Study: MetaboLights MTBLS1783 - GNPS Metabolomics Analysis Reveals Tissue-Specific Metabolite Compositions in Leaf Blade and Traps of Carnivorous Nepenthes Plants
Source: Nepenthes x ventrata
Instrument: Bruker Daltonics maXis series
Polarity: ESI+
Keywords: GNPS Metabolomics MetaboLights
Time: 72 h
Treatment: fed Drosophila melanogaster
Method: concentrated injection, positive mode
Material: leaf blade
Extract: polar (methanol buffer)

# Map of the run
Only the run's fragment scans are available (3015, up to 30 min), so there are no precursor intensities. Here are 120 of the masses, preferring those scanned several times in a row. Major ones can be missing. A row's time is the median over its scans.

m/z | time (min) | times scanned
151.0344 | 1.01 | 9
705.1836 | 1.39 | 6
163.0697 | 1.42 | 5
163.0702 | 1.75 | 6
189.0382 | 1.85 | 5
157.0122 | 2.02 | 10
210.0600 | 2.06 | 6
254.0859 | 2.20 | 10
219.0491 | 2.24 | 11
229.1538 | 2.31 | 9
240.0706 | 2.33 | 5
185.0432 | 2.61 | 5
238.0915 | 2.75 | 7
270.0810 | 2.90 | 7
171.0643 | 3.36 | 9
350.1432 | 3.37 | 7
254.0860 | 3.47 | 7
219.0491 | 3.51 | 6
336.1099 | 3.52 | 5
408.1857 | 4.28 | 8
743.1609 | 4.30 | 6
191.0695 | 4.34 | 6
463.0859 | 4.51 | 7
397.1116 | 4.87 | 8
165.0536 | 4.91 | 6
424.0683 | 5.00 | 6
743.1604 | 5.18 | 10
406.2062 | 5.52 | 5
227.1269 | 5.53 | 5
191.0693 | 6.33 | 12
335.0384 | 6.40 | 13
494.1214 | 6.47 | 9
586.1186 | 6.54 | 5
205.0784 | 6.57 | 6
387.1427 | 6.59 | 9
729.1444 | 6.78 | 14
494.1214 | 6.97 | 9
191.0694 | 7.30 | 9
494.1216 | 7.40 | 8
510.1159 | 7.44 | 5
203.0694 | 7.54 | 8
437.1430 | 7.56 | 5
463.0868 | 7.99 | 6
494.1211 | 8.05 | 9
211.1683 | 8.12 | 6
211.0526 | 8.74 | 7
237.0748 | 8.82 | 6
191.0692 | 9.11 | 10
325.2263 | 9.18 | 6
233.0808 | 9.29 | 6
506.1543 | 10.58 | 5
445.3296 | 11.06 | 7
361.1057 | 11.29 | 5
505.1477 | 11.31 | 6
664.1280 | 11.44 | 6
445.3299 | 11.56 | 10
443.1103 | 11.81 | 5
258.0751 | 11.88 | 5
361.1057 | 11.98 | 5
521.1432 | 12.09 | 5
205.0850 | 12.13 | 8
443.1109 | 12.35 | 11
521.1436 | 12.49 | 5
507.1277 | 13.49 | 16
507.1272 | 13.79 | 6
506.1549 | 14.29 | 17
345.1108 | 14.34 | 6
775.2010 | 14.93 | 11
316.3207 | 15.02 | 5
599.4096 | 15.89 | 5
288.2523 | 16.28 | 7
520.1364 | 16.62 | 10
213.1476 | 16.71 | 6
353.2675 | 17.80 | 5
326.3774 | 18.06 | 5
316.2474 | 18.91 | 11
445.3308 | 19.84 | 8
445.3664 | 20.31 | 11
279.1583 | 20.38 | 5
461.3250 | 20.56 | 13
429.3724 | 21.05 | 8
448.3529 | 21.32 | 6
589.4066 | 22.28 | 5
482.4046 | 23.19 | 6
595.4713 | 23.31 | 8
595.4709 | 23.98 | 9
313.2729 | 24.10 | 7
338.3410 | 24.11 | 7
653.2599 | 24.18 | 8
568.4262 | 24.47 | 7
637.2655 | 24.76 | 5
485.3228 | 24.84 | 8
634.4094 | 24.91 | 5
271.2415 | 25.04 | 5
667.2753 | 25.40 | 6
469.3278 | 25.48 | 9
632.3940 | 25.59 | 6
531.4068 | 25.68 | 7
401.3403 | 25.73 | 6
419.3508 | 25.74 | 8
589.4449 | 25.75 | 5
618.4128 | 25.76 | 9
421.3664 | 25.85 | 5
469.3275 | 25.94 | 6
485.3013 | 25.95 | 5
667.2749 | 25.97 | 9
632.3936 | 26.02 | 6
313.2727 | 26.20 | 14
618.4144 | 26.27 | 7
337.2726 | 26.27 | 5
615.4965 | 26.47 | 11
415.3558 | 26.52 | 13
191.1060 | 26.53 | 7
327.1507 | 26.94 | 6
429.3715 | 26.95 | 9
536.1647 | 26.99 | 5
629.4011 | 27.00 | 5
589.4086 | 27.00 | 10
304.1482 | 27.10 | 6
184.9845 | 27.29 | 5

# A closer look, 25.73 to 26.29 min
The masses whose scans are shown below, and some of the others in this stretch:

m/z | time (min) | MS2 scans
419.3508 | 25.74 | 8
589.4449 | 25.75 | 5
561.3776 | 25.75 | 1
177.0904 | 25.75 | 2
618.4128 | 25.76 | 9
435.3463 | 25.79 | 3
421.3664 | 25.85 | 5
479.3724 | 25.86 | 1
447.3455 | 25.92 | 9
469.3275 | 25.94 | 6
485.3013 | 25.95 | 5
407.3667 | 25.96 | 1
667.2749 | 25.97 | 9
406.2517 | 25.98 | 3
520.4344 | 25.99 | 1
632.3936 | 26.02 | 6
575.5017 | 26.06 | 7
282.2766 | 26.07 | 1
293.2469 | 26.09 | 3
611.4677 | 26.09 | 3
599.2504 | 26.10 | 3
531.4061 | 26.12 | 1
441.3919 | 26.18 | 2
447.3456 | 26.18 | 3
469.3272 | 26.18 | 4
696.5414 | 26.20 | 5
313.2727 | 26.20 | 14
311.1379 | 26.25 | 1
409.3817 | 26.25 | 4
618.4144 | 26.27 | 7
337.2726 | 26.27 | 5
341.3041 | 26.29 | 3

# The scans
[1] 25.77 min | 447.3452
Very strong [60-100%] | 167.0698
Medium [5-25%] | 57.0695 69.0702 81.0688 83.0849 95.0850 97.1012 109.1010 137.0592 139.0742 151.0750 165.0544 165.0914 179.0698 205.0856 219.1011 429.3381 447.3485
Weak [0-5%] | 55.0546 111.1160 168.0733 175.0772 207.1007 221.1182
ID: Composition C28H47O4+; not identified further. (p = 0.91).
Annotated peaks:
- 55.0546 = C4H7+
- 57.0695 = C4H9+
- 69.0702 = C5H9+
- 81.0688 = C6H9+
- 83.0849 = C6H11+
- 95.0850 = C7H11+
- 97.1012 = C7H13+
- 109.1010 = C8H13+
- 111.1160 = C8H15+
- 137.0592 = C8H9O2+
- 139.0742 = C8H11O2+
- 151.0750 = C9H11O2+
- 165.0544 = C9H9O3+
- 165.0914 = C10H13O2+
- 167.0698 = C9H11O3+
- 179.0698 = C10H11O3+
- 205.0856 = C12H13O3+
- 207.1007 = C12H15O3+
- 219.1011 = C13H15O3+
- 447.3485 = C28H47O4+ precursor

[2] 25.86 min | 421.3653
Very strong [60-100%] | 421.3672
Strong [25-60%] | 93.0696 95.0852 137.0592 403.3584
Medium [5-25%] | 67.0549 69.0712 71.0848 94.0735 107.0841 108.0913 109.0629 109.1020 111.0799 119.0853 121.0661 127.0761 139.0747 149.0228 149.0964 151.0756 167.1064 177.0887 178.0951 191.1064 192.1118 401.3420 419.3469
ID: Likely formula C27H48O3 ([M+H]+, ion C27H49O3+). (p = 0.85).
Annotated peaks:
- 67.0549 = C5H7+
- 71.0848 = C5H11+
- 93.0696 = C7H9+
- 95.0852 = C7H11+
- 111.0799 = C7H11O+
- 119.0853 = C9H11+
- 137.0592 = C8H9O2+
- 139.0747 = C8H11O2+
- 149.0964 = C10H13O+
- 151.0756 = C9H11O2+
- 167.1064 = C10H15O2+
- 191.1064 = C12H15O2+
- 421.3672 = C27H49O3+ precursor

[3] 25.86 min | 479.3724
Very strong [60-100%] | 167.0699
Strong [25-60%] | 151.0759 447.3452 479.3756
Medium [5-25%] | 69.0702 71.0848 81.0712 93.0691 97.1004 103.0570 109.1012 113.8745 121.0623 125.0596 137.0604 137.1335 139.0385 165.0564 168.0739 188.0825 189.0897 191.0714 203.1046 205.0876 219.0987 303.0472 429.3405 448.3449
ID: Fragments with one fitting formula: 139.0385 C7H7O3+, 125.0596 C7H9O2+, 109.1012 C8H13+, 97.1004 C7H13+, 93.0691 C7H9+, 71.0848 C5H11+, 69.0702 C5H9+.

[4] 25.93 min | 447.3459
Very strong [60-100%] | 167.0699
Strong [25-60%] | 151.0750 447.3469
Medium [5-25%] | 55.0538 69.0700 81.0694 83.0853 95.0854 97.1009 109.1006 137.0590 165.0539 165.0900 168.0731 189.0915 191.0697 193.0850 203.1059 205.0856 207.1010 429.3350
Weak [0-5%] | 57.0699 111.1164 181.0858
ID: Composition C28H47O4+; not identified further. (p = 0.91).
Annotated peaks:
- 55.0538 = C4H7+
- 57.0699 = C4H9+
- 69.0700 = C5H9+
- 81.0694 = C6H9+
- 83.0853 = C6H11+
- 95.0854 = C7H11+
- 97.1009 = C7H13+
- 109.1006 = C8H13+
- 111.1164 = C8H15+
- 137.0590 = C8H9O2+
- 151.0750 = C9H11O2+
- 165.0539 = C9H9O3+
- 165.0900 = C10H13O2+
- 167.0699 = C9H11O3+
- 181.0858 = C10H13O3+
- 189.0915 = C12H13O2+
- 191.0697 = C11H11O3+
- 193.0850 = C11H13O3+
- 203.1059 = C13H15O2+
- 205.0856 = C12H13O3+
- 207.1010 = C12H15O3+
- 429.3350 = C28H45O3+ (loss of H2O)
- 447.3469 = C28H47O4+ precursor

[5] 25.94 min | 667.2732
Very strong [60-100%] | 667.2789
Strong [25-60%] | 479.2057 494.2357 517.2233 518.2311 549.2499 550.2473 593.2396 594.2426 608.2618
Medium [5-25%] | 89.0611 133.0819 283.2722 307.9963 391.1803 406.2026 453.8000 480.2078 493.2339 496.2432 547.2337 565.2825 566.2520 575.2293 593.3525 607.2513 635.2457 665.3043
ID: Precursor loses C2H4O2 to 607.2513.

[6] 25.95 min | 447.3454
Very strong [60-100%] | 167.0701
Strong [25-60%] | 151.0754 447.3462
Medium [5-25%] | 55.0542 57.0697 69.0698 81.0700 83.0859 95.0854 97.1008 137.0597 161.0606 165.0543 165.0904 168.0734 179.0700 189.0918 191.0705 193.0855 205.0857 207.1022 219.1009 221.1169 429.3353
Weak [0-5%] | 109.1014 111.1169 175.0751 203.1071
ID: Composition C28H47O4+; not identified further. (p = 0.91).
Annotated peaks:
- 55.0542 = C4H7+
- 57.0697 = C4H9+
- 69.0698 = C5H9+
- 81.0700 = C6H9+
- 83.0859 = C6H11+
- 95.0854 = C7H11+
- 97.1008 = C7H13+
- 109.1014 = C8H13+
- 111.1169 = C8H15+
- 137.0597 = C8H9O2+
- 151.0754 = C9H11O2+
- 165.0543 = C9H9O3+
- 165.0904 = C10H13O2+
- 167.0701 = C9H11O3+
- 175.0751 = C11H11O2+
- 179.0700 = C10H11O3+
- 191.0705 = C11H11O3+
- 193.0855 = C11H13O3+
- 203.1071 = C13H15O2+
- 205.0857 = C12H13O3+
- 219.1009 = C13H15O3+
- 221.1169 = C13H17O3+
- 429.3353 = C28H45O3+ (loss of H2O)
- 447.3462 = C28H47O4+ precursor

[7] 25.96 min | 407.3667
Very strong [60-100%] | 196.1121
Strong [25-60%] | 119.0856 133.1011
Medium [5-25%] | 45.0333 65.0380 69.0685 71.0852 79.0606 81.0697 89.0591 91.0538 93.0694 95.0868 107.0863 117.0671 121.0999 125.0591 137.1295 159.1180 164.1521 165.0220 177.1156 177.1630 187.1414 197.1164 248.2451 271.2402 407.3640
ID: Composition C30H47+; not identified further. A better scan would help confirm this.

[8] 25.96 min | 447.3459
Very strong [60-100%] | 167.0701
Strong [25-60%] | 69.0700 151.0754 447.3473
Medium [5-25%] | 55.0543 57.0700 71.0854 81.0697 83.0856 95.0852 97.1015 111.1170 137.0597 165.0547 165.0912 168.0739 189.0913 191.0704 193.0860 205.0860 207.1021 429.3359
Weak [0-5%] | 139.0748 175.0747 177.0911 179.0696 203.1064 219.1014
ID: Composition C28H47O4+; not identified further. (p = 0.91).
Annotated peaks:
- 55.0543 = C4H7+
- 57.0700 = C4H9+
- 69.0700 = C5H9+
- 71.0854 = C5H11+
- 81.0697 = C6H9+
- 83.0856 = C6H11+
- 95.0852 = C7H11+
- 97.1015 = C7H13+
- 111.1170 = C8H15+
- 137.0597 = C8H9O2+
- 139.0748 = C8H11O2+
- 151.0754 = C9H11O2+
- 165.0547 = C9H9O3+
- 165.0912 = C10H13O2+
- 167.0701 = C9H11O3+
- 175.0747 = C11H11O2+
- 177.0911 = C11H13O2+
- 179.0696 = C10H11O3+
- 189.0913 = C12H13O2+
- 191.0704 = C11H11O3+
- 193.0860 = C11H13O3+
- 203.1064 = C13H15O2+
- 205.0860 = C12H13O3+
- 207.1021 = C12H15O3+
- 219.1014 = C13H15O3+
- 429.3359 = C28H45O3+ (loss of H2O)
- 447.3473 = C28H47O4+ precursor

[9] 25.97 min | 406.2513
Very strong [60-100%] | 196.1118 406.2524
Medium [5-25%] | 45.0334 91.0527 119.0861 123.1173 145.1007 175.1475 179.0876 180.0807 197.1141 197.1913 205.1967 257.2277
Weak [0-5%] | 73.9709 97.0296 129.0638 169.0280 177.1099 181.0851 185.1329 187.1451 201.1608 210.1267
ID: Likely formula C30H31N ([M+H]+, ion C30H32N+). (p = 0.81).
Annotated peaks:
- 119.0861 = C9H11+
- 123.1173 = C9H15+
- 145.1007 = C11H13+
- 175.1475 = C13H19+
- 180.0807 = C13H10N+
- 185.1329 = C14H17+
- 196.1118 = C14H14N+
- 210.1267 = C15H16N+ (loss of C15H16)
- 406.2524 = C30H32N+ precursor
Structure candidates for C30H31N [M+H]+, most likely first:
- diAMS, CC(C)(c1ccccc1)c1ccc(Nc2ccc(C(C)(C)c3ccccc3)cc2)cc1: 0.42
- 3-methyl-N,N-bis(4-methylphenyl)-4-(3-phenylpropyl)aniline, Cc1ccc(N(c2ccc(C)cc2)c2ccc(CCCc3ccccc3)c(C)c2)cc1: 0.08
- none of these: 0.50

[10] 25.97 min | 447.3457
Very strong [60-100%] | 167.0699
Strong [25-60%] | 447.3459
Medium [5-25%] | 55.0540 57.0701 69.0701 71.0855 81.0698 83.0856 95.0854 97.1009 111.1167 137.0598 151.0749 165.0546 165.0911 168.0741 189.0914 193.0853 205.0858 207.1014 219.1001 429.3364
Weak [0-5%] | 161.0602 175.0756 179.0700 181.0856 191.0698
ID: Composition C28H47O4+; not identified further. (p = 0.91).
Annotated peaks:
- 55.0540 = C4H7+
- 57.0701 = C4H9+
- 69.0701 = C5H9+
- 71.0855 = C5H11+
- 81.0698 = C6H9+
- 83.0856 = C6H11+
- 95.0854 = C7H11+
- 97.1009 = C7H13+
- 111.1167 = C8H15+
- 137.0598 = C8H9O2+
- 151.0749 = C9H11O2+
- 161.0602 = C10H9O2+
- 165.0546 = C9H9O3+
- 165.0911 = C10H13O2+
- 167.0699 = C9H11O3+
- 175.0756 = C11H11O2+
- 179.0700 = C10H11O3+
- 181.0856 = C10H13O3+
- 189.0914 = C12H13O2+
- 191.0698 = C11H11O3+
- 193.0853 = C11H13O3+
- 205.0858 = C12H13O3+
- 207.1014 = C12H15O3+
- 219.1001 = C13H15O3+
- 429.3364 = C28H45O3+ (loss of H2O)
- 447.3459 = C28H47O4+ precursor

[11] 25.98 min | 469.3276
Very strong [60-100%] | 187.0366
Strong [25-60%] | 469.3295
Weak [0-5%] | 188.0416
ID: Composition C28H46NaO4+; not identified further. Another ion of the same compound would help confirm this. (p = 0.92).
Annotated peaks:
- 187.0366 = C9H8NaO3+
- 469.3295 = C28H46NaO4+ precursor

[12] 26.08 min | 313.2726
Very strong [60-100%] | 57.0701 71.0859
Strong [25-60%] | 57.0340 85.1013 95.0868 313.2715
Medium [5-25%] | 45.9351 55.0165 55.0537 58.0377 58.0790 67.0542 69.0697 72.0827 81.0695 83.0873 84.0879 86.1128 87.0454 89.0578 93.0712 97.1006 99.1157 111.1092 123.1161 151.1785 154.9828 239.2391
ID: Composition C19H37O3+; not identified further. (p = 1.00).
Annotated peaks:
- 55.0537 = C4H7+
- 57.0340 = C3H5O+
- 57.0701 = C4H9+
- 67.0542 = C5H7+
- 69.0697 = C5H9+
- 71.0859 = C5H11+
- 81.0695 = C6H9+
- 85.1013 = C6H13+
- 97.1006 = C7H13+
- 99.1157 = C7H15+
- 123.1161 = C9H15+ (loss of C10H22O3)
- 313.2715 = C19H37O3+ precursor

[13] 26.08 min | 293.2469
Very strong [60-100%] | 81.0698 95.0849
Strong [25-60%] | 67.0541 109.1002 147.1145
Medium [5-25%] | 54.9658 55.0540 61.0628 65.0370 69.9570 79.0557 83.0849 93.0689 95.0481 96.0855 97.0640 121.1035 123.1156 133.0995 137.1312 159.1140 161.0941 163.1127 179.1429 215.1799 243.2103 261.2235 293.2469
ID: Composition C19H33O2+; not identified further. A better scan would help confirm this. (p = 0.97).
Annotated peaks:
- 55.0540 = C4H7+
- 67.0541 = C5H7+
- 81.0698 = C6H9+
- 83.0849 = C6H11+
- 93.0689 = C7H9+
- 95.0481 = C6H7O+ (loss of C13H26O)
- 95.0849 = C7H11+ (loss of C12H22O2)
- 97.0640 = C6H9O+ (loss of C13H24O)
- 109.1002 = C8H13+ (loss of C11H20O2)
- 123.1156 = C9H15+ (loss of C10H18O2)
- 137.1312 = C10H17+ (loss of C9H16O2)
- 179.1429 = C12H19O+ (loss of C7H14O)
- 215.1799 = C16H23+
- 243.2103 = C18H27+
- 293.2469 = C19H33O2+ precursor

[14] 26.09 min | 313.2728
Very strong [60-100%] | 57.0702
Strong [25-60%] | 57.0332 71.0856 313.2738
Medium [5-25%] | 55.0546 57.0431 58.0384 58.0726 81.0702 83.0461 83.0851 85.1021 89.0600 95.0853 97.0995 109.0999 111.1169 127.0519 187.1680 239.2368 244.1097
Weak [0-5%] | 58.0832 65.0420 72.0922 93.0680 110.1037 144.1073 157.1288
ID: Composition C19H37O3+; not identified further. (p = 1.00).
Annotated peaks:
- 55.0546 = C4H7+
- 57.0332 = C3H5O+
- 57.0702 = C4H9+
- 71.0856 = C5H11+
- 81.0702 = C6H9+
- 83.0851 = C6H11+
- 95.0853 = C7H11+
- 111.1169 = C8H15+
- 187.1680 = C11H23O2+ (loss of C8H14O)
- 239.2368 = C16H31O+ (loss of C3H6O2)
- 313.2738 = C19H37O3+ precursor

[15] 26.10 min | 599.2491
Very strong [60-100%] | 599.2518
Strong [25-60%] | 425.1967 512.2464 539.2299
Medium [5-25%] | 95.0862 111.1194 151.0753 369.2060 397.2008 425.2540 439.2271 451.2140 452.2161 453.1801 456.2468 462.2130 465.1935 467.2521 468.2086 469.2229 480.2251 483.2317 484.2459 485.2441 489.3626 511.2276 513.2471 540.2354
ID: Precursor loses C2H4O2 to 539.2299. Fragments with one fitting formula: 151.0753 C9H11O2+.

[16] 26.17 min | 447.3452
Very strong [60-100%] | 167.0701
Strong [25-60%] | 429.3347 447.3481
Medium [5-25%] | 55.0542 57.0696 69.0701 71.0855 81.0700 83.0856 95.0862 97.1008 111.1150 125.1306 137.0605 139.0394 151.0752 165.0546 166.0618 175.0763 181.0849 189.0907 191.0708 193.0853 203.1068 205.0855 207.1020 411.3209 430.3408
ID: Composition C28H47O4+; not identified further. (p = 0.91).
Annotated peaks:
- 55.0542 = C4H7+
- 57.0696 = C4H9+
- 69.0701 = C5H9+
- 71.0855 = C5H11+
- 81.0700 = C6H9+
- 83.0856 = C6H11+
- 95.0862 = C7H11+
- 97.1008 = C7H13+
- 139.0394 = C7H7O3+
- 151.0752 = C9H11O2+
- 165.0546 = C9H9O3+
- 167.0701 = C9H11O3+
- 181.0849 = C10H13O3+
- 189.0907 = C12H13O2+
- 193.0853 = C11H13O3+
- 203.1068 = C13H15O2+
- 205.0855 = C12H13O3+
- 207.1020 = C12H15O3+
- 429.3347 = C28H45O3+ (loss of H2O)
- 447.3481 = C28H47O4+ precursor

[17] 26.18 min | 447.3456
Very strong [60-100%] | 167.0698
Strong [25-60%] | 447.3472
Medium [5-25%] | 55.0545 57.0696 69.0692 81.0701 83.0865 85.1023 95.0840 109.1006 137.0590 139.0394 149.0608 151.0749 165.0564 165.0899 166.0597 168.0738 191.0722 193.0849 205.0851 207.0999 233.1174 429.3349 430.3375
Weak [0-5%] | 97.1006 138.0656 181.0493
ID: Composition C28H47O4+; not identified further. (p = 0.91).
Annotated peaks:
- 55.0545 = C4H7+
- 57.0696 = C4H9+
- 69.0692 = C5H9+
- 81.0701 = C6H9+
- 97.1006 = C7H13+
- 109.1006 = C8H13+
- 137.0590 = C8H9O2+
- 139.0394 = C7H7O3+
- 151.0749 = C9H11O2+
- 165.0899 = C10H13O2+
- 167.0698 = C9H11O3+
- 181.0493 = C9H9O4+
- 193.0849 = C11H13O3+
- 205.0851 = C12H13O3+
- 233.1174 = C14H17O3+
- 429.3349 = C28H45O3+ (loss of H2O)
- 447.3472 = C28H47O4+ precursor

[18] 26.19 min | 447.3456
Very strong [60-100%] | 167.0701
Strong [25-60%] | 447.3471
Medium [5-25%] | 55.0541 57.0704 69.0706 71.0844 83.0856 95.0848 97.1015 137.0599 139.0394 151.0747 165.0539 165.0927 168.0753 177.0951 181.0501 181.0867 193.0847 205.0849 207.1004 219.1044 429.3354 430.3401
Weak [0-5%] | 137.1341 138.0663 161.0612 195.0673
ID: Composition C28H47O4+; not identified further. (p = 0.91).
Annotated peaks:
- 55.0541 = C4H7+
- 57.0704 = C4H9+
- 69.0706 = C5H9+
- 71.0844 = C5H11+
- 83.0856 = C6H11+
- 95.0848 = C7H11+
- 97.1015 = C7H13+
- 137.0599 = C8H9O2+
- 139.0394 = C7H7O3+
- 151.0747 = C9H11O2+
- 165.0539 = C9H9O3+
- 167.0701 = C9H11O3+
- 181.0501 = C9H9O4+
- 193.0847 = C11H13O3+
- 205.0849 = C12H13O3+
- 207.1004 = C12H15O3+
- 429.3354 = C28H45O3+ (loss of H2O)
- 447.3471 = C28H47O4+ precursor

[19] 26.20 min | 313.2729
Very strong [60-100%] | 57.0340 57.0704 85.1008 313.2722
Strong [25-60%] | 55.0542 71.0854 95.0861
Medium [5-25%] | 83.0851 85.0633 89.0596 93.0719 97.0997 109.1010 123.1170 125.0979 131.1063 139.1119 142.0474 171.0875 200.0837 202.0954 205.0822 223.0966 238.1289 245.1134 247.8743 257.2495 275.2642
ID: Composition C19H37O3+; not identified further. (p = 1.00). Class: Glycerolipids. May be an in-source fragment.
Annotated peaks:
- 55.0542 = C4H7+
- 57.0340 = C3H5O+
- 57.0704 = C4H9+
- 71.0854 = C5H11+
- 83.0851 = C6H11+
- 85.1008 = C6H13+
- 95.0861 = C7H11+
- 109.1010 = C8H13+
- 123.1170 = C9H15+ (loss of C10H22O3)
- 131.1063 = C7H15O2+ (loss of C12H22O)
- 139.1119 = C9H15O+ (loss of C10H22O2)
- 313.2722 = C19H37O3+ precursor

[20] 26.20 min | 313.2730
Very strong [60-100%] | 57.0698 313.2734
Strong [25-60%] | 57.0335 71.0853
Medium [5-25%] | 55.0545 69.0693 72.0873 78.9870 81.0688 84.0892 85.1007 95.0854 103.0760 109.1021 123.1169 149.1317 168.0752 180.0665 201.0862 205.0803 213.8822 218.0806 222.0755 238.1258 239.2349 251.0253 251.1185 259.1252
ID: Composition C19H37O3+; not identified further. May be an in-source fragment. (p = 0.99).
Annotated peaks:
- 55.0545 = C4H7+
- 57.0335 = C3H5O+
- 57.0698 = C4H9+
- 69.0693 = C5H9+
- 71.0853 = C5H11+
- 81.0688 = C6H9+
- 85.1007 = C6H13+
- 95.0854 = C7H11+
- 103.0760 = C5H11O2+
- 123.1169 = C9H15+ (loss of C10H22O3)
- 149.1317 = C11H17+
- 313.2734 = C19H37O3+ precursor

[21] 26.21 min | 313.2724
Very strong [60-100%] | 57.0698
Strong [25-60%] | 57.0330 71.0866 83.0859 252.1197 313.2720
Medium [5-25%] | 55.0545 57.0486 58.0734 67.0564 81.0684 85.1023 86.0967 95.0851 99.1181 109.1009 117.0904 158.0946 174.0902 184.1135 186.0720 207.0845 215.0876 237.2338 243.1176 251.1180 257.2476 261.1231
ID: Composition C19H37O3+; not identified further. May be an in-source fragment. (p = 1.00).
Annotated peaks:
- 55.0545 = C4H7+
- 57.0330 = C3H5O+
- 57.0698 = C4H9+
- 83.0859 = C6H11+
- 95.0851 = C7H11+
- 109.1009 = C8H13+
- 117.0904 = C6H13O2+ (loss of C13H24O)
- 257.2476 = C16H33O2+ (loss of C3H4O)
- 313.2720 = C19H37O3+ precursor

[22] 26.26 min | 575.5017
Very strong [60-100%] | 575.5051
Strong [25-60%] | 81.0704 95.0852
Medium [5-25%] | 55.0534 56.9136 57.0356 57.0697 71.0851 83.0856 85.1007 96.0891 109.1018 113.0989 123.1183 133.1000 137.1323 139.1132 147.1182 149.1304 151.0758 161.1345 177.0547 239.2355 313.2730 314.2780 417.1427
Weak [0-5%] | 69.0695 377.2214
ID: Composition C37H67O4+; not identified further. (p = 0.99).
Annotated peaks:
- 55.0534 = C4H7+
- 57.0697 = C4H9+
- 69.0695 = C5H9+
- 71.0851 = C5H11+
- 81.0704 = C6H9+
- 83.0856 = C6H11+
- 85.1007 = C6H13+
- 95.0852 = C7H11+
- 109.1018 = C8H13+
- 133.1000 = C10H13+
- 137.1323 = C10H17+
- 151.0758 = C9H11O2+
- 177.0547 = C10H9O3+
- 239.2355 = C16H31O+
- 313.2730 = C19H37O3+
- 575.5051 = C37H67O4+ precursor

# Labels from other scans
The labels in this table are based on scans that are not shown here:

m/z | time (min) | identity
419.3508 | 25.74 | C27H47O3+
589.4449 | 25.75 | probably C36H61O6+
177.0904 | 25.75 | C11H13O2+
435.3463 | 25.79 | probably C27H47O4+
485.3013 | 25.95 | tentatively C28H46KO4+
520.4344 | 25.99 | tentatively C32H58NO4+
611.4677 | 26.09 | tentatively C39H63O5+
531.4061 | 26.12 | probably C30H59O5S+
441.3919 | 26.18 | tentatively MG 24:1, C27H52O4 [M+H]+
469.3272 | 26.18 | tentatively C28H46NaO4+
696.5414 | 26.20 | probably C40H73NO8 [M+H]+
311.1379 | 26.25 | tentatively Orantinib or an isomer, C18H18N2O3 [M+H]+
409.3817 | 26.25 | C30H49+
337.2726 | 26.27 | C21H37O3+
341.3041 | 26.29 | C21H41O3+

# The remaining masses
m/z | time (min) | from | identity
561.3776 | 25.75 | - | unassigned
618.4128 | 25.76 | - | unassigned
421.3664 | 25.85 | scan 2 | probably C27H48O3 [M+H]+
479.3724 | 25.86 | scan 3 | unassigned
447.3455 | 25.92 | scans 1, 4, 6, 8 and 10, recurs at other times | C28H47O4+ (perhaps background, or a peak's tail)
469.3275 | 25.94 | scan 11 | probably C28H46NaO4+
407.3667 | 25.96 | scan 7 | probably C30H47+
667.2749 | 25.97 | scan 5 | unassigned
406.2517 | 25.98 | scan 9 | probably C30H31N [M+H]+
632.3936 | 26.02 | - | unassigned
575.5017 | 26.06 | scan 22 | C37H67O4+
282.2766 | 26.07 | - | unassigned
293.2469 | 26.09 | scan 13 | probably C19H33O2+
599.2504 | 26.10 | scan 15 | unassigned
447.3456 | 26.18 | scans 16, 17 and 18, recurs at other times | C28H47O4+ (perhaps background, or a peak's tail)
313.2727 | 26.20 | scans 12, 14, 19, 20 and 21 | C19H37O3+
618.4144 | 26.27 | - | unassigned